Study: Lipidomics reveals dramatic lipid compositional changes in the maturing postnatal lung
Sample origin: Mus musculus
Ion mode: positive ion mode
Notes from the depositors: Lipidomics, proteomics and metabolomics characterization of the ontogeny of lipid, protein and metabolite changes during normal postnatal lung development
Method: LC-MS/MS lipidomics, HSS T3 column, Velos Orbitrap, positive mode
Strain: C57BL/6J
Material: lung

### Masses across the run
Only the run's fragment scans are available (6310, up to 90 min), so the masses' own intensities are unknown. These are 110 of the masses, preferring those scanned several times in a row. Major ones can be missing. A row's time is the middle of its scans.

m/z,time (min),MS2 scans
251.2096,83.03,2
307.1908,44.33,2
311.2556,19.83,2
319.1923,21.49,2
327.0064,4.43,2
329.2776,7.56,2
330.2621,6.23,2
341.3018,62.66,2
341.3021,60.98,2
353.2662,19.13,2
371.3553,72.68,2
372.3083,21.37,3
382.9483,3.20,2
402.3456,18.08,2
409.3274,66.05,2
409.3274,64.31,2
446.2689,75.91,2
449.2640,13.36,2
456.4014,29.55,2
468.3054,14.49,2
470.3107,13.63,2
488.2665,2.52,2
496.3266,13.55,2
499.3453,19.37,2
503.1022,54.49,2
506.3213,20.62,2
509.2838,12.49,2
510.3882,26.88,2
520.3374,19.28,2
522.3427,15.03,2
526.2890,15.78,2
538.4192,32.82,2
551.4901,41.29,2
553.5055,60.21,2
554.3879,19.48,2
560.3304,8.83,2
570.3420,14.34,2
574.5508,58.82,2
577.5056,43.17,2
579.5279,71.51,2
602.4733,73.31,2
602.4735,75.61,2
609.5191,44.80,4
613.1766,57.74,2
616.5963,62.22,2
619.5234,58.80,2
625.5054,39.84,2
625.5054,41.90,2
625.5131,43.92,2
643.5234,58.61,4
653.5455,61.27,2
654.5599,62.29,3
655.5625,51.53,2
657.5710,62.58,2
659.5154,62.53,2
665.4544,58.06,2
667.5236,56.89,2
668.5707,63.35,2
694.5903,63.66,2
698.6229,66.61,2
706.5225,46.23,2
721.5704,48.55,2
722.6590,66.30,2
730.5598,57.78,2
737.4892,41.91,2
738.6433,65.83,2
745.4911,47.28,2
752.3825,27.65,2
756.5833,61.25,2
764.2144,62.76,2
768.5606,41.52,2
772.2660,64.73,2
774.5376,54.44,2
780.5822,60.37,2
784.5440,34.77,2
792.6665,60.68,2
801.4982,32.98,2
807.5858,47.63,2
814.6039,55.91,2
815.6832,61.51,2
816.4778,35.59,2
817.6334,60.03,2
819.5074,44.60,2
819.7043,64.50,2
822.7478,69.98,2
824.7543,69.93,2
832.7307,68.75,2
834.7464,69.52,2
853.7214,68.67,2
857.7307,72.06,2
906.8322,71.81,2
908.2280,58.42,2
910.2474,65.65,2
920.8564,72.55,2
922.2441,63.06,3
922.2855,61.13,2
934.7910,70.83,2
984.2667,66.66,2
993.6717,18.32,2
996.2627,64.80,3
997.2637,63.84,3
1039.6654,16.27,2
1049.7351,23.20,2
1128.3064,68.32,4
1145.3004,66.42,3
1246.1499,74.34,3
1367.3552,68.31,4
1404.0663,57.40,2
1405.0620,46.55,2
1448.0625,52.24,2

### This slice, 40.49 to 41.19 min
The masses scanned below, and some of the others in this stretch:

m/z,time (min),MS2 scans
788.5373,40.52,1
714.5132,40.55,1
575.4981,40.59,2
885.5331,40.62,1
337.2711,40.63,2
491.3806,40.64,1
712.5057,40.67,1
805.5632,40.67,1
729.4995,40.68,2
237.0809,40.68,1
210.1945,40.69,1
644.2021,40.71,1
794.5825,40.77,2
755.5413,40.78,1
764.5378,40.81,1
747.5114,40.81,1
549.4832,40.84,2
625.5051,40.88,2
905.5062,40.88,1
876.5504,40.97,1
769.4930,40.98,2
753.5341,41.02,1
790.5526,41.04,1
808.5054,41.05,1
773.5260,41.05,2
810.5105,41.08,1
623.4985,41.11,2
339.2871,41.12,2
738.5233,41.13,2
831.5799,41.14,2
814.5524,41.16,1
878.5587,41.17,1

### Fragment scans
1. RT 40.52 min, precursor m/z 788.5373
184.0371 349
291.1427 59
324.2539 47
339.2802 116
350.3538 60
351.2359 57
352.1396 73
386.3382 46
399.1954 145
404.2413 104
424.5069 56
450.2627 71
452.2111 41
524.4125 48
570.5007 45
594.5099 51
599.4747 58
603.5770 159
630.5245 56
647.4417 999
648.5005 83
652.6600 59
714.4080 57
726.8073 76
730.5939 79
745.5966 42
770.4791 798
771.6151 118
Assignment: Tentative composition C42H79NO10P+. Much of the strong signal is not assigned to this ion.

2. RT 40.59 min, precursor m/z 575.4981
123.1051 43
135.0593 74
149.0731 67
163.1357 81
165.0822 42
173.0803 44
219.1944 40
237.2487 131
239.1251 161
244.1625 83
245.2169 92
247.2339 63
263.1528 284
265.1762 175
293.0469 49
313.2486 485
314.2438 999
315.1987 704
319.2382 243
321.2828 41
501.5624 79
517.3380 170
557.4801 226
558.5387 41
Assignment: Composition C37H67O4+; not identified further. A better scan would help confirm this. Much of the strong signal is not assigned to this ion.

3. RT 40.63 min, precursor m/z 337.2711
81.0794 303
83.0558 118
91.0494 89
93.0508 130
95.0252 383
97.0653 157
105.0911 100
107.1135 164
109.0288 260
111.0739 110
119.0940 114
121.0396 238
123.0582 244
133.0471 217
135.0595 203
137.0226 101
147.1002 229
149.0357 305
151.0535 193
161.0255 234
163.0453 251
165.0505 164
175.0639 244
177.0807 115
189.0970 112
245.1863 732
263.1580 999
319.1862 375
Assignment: Tentative composition C21H37O3+. Much of the strong signal is not assigned to this ion.

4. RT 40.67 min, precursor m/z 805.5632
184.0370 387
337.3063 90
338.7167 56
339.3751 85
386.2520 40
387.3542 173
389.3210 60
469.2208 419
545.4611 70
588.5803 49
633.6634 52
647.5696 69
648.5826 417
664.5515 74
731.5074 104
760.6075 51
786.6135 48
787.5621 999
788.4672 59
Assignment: Tentative composition C42H82N2O10P+. This ion alone may not settle the call.

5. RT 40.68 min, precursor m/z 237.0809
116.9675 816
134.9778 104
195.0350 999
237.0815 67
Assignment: Reads as inorganic or metal-containing ion.

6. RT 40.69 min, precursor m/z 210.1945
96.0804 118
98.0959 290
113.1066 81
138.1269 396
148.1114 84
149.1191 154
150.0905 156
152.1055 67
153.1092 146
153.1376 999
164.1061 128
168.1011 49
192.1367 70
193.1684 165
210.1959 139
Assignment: Ion C12H24N3+, likely [M+H]+ of C12H23N3; structure open.
Assigned peaks:
  210.1959 precursor
  193.1684 C12H21N2+ loss of NH3
  153.1376 C9H17N2+ loss of C3H7N
  149.1191 C10H15N+•
  138.1269 C9H16N+ loss of C3H8N2
  113.1066 C6H13N2+ loss of C6H11N
  98.0959 C6H12N+ loss of C6H12N2
  96.0804 C6H10N+ loss of C6H14N2

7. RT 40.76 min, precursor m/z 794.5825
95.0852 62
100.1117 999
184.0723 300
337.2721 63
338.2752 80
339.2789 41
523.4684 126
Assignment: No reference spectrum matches. No formula scored well. By mass alone: 100.1117 C6H14N+, 95.0852 C7H11+.

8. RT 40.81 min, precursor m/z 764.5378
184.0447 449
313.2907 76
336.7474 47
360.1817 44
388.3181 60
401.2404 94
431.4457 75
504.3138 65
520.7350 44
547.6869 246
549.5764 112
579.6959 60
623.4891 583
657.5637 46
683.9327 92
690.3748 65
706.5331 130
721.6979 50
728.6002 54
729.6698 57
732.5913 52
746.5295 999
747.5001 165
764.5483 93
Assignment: Tentative composition C40H79NO10P+.
Assigned peaks:
  764.5483 precursor
  746.5295 C40H77NO9P+ loss of H2O
  706.5331 C38H77NO8P+ loss of C2H2O2
  657.5637 C39H77O7+ loss of CH2NO3P
  388.3181 C25H42NO2+
  184.0447 C4H10NO7+

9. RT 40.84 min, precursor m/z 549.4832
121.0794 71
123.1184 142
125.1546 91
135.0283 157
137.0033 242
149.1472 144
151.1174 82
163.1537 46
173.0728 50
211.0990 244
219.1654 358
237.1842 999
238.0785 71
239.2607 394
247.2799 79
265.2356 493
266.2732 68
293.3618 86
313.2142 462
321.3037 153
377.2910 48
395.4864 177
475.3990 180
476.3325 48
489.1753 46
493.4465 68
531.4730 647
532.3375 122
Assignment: Tentative composition C35H65O4+.

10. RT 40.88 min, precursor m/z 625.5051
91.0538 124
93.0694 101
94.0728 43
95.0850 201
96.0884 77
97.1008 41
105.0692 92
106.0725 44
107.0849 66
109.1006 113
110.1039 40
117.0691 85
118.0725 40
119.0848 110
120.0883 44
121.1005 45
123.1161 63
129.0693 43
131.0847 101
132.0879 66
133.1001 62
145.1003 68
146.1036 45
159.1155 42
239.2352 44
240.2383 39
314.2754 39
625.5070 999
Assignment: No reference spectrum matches. No formula scored well. By mass alone: 159.1155 C12H15+, 145.1003 C11H13+, 133.1001 C10H13+, 131.0847 C10H11+, 129.0693 C10H9+, 123.1161 C9H15+, 121.1005 C9H13+, 119.0848 C9H11+, 117.0691 C9H9+, 109.1006 C8H13+, 107.0849 C8H11+, 105.0692 C8H9+, 97.1008 C7H13+, 95.0850 C7H11+, 93.0694 C7H9+, 91.0538 C7H7+. Often a marker: 91.0538 (benzyl or tropylium); isomers are possible.

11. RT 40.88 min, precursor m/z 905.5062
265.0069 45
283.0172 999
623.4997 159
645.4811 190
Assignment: Lipid PI 38:6 (C47H79O13P, [M+Na]+); chains and positions are not fixed.
Assigned peaks:
  283.0172 C6H13NaO9P+
  265.0069 C6H11NaO8P+

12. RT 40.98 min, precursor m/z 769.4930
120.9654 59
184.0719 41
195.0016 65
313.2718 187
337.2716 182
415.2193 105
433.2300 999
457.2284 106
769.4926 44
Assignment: Tentative composition C40H75NaO10P+.
Assigned peaks:
  769.4926 precursor
  457.2284 C21H39NaO7P+
  433.2300 C19H39NaO7P+
  415.2193 C19H37NaO6P+
  337.2716 C21H37O3+
  313.2718 C19H37O3+
  195.0016 C3H9NaO6P+

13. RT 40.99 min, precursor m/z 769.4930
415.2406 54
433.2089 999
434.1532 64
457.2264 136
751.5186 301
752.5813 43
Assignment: Tentative composition C40H75NaO10P+. A better scan would help confirm this.

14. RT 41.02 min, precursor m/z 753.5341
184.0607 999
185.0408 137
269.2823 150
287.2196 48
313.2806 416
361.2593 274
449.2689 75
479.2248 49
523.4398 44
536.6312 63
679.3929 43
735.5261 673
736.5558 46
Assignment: Tentative composition C38H78N2O10P+. A better scan would help confirm this.
Assigned peaks:
  735.5261 C38H76N2O9P+ loss of H2O
  361.2593 C18H38N2O3P+
  287.2196 C16H31O4+
  269.2823 C18H37O+

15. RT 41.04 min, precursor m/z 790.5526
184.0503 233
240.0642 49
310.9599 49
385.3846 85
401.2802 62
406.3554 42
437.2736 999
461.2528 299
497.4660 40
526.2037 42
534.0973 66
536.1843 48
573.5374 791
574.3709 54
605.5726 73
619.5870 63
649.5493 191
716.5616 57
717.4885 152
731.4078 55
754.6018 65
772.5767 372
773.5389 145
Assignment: Tentative composition C42H81NO10P+.
Assigned peaks:
  717.4885 C38H72NO9P+•
  649.5493 C37H78O6P+ loss of C5H3NO4
  574.3709 C26H57NO10P+
  461.2528 C22H40NO7P+•
  240.0642 C14H10NO3+

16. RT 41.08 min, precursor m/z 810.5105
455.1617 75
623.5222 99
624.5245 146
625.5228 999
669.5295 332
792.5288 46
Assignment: Tentatively the lipid PS 38:6 (C44H74NO10P, [M+H]+). The selected precursor is its M+2 isotope peak.

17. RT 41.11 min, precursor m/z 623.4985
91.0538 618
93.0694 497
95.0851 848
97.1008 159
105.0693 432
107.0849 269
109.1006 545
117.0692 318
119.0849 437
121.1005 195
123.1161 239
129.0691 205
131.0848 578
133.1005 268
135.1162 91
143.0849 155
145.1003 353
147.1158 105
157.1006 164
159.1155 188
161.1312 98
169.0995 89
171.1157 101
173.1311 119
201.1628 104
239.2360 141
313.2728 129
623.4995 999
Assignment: Composition C41H67O4+; not identified further. Likely class: Glycerolipids.
Assigned peaks:
  623.4995 precursor
  313.2728 C19H37O3+
  239.2360 C16H31O+
  201.1628 C15H21+
  173.1311 C13H17+
  171.1157 C13H15+
  169.0995 C13H13+
  161.1312 C12H17+
  159.1155 C12H15+
  157.1006 C12H13+
  147.1158 C11H15+
  145.1003 C11H13+
  143.0849 C11H11+
  135.1162 C10H15+
  133.1005 C10H13+
  131.0848 C10H11+
  129.0691 C10H9+
  123.1161 C9H15+
  121.1005 C9H13+
  119.0849 C9H11+
  117.0692 C9H9+
  109.1006 C8H13+
  107.0849 C8H11+
  105.0693 C8H9+
  97.1008 C7H13+
  95.0851 C7H11+
  93.0694 C7H9+
  91.0538 C7H7+

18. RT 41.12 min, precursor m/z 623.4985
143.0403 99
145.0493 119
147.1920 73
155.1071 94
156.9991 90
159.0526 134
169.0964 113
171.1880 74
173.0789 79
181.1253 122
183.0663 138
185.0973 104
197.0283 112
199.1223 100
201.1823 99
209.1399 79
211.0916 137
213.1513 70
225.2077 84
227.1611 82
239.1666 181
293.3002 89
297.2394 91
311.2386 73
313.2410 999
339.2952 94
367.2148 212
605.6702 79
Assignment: Composition C41H67O4+; not identified further. A better scan would help confirm this. Much of the strong signal is not assigned to this ion.

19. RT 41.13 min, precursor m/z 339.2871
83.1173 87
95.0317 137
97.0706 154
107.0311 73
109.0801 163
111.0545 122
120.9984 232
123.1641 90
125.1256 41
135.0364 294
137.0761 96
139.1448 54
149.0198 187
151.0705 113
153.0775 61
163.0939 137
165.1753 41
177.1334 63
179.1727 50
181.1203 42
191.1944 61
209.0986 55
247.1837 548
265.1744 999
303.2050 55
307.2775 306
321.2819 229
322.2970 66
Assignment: Composition C21H39O3+; not identified further. A better scan would help confirm this. Much of the strong signal is not assigned to this ion.

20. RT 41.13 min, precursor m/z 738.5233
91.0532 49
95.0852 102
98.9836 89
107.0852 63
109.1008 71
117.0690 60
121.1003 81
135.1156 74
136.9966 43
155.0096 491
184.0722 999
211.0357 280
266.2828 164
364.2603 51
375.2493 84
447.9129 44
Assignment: Tentative composition C38H77NO10P+. A better scan would help confirm this.
Assigned peaks:
  375.2493 C23H35O4+
  266.2828 C18H36N+
  211.0357 C6H12O6P+
  184.0722 C5H15NO4P+
  155.0096 C3H8O5P+
  135.1156 C10H15+
  121.1003 C9H13+
  117.0690 C9H9+
  109.1008 C8H13+
  107.0852 C8H11+
  98.9836 H4O4P+
  95.0852 C7H11+
  91.0532 C7H7+

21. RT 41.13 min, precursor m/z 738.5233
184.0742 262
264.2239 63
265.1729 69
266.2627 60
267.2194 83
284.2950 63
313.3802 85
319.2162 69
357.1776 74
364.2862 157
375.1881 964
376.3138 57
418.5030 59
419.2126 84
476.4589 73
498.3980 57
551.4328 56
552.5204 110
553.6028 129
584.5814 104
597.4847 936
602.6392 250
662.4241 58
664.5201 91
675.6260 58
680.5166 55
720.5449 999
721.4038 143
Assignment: Tentative composition C38H77NO10P+.

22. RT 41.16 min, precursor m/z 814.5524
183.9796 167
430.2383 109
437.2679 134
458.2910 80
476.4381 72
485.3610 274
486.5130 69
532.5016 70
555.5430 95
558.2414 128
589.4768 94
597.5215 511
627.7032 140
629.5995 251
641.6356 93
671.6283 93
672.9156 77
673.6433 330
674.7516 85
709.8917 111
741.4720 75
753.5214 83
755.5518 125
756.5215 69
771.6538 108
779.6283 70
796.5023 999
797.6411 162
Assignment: Tentative composition C44H81NO10P+. Much of the strong signal is not assigned to this ion.

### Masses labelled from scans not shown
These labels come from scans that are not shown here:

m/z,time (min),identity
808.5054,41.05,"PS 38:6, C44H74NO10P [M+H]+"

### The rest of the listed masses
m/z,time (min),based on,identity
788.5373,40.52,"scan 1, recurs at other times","tentatively C42H79NO10P+ (the spectrum may be mixed) (perhaps background, or a peak's tail)"
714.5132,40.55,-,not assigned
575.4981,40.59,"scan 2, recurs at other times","probably C37H67O4+ (the spectrum may be mixed) (perhaps background, or a peak's tail)"
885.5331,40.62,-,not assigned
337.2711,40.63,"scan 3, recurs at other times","tentatively C21H37O3+ (the spectrum may be mixed) (perhaps background, or a peak's tail)"
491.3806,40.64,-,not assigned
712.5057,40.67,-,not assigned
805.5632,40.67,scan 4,tentatively C42H82N2O10P+
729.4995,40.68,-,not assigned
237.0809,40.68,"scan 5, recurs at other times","probably an inorganic or metal-containing ion (perhaps background, or a peak's tail)"
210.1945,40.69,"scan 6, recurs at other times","probably C12H23N3 [M+H]+ (perhaps background, or a peak's tail)"
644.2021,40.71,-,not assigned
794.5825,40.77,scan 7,not assigned
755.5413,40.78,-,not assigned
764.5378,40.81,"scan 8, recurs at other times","tentatively C40H79NO10P+ (perhaps background, or a peak's tail)"
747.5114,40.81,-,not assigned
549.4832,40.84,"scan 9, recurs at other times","tentatively C35H65O4+ (perhaps background, or a peak's tail)"
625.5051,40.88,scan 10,not assigned
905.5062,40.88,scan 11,"PI 38:6, C47H79O13P [M+Na]+"
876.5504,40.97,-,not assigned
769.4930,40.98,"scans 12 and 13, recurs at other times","tentatively C40H75NaO10P+ (perhaps background, or a peak's tail)"
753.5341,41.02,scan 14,tentatively C38H78N2O10P+
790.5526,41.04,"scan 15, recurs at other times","tentatively C42H81NO10P+ (perhaps background, or a peak's tail)"
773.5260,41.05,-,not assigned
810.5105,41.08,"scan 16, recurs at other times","perhaps an isotope peak of C44H75NO10P+ (perhaps background, or a peak's tail)"
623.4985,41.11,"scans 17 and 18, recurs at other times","C41H67O4+ (perhaps background, or a peak's tail)"
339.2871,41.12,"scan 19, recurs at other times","probably C21H39O3+ (the spectrum may be mixed) (perhaps background, or a peak's tail)"
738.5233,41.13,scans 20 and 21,tentatively C38H77NO10P+
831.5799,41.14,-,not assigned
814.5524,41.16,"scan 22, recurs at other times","tentatively C44H81NO10P+ (the spectrum may be mixed) (perhaps background, or a peak's tail)"
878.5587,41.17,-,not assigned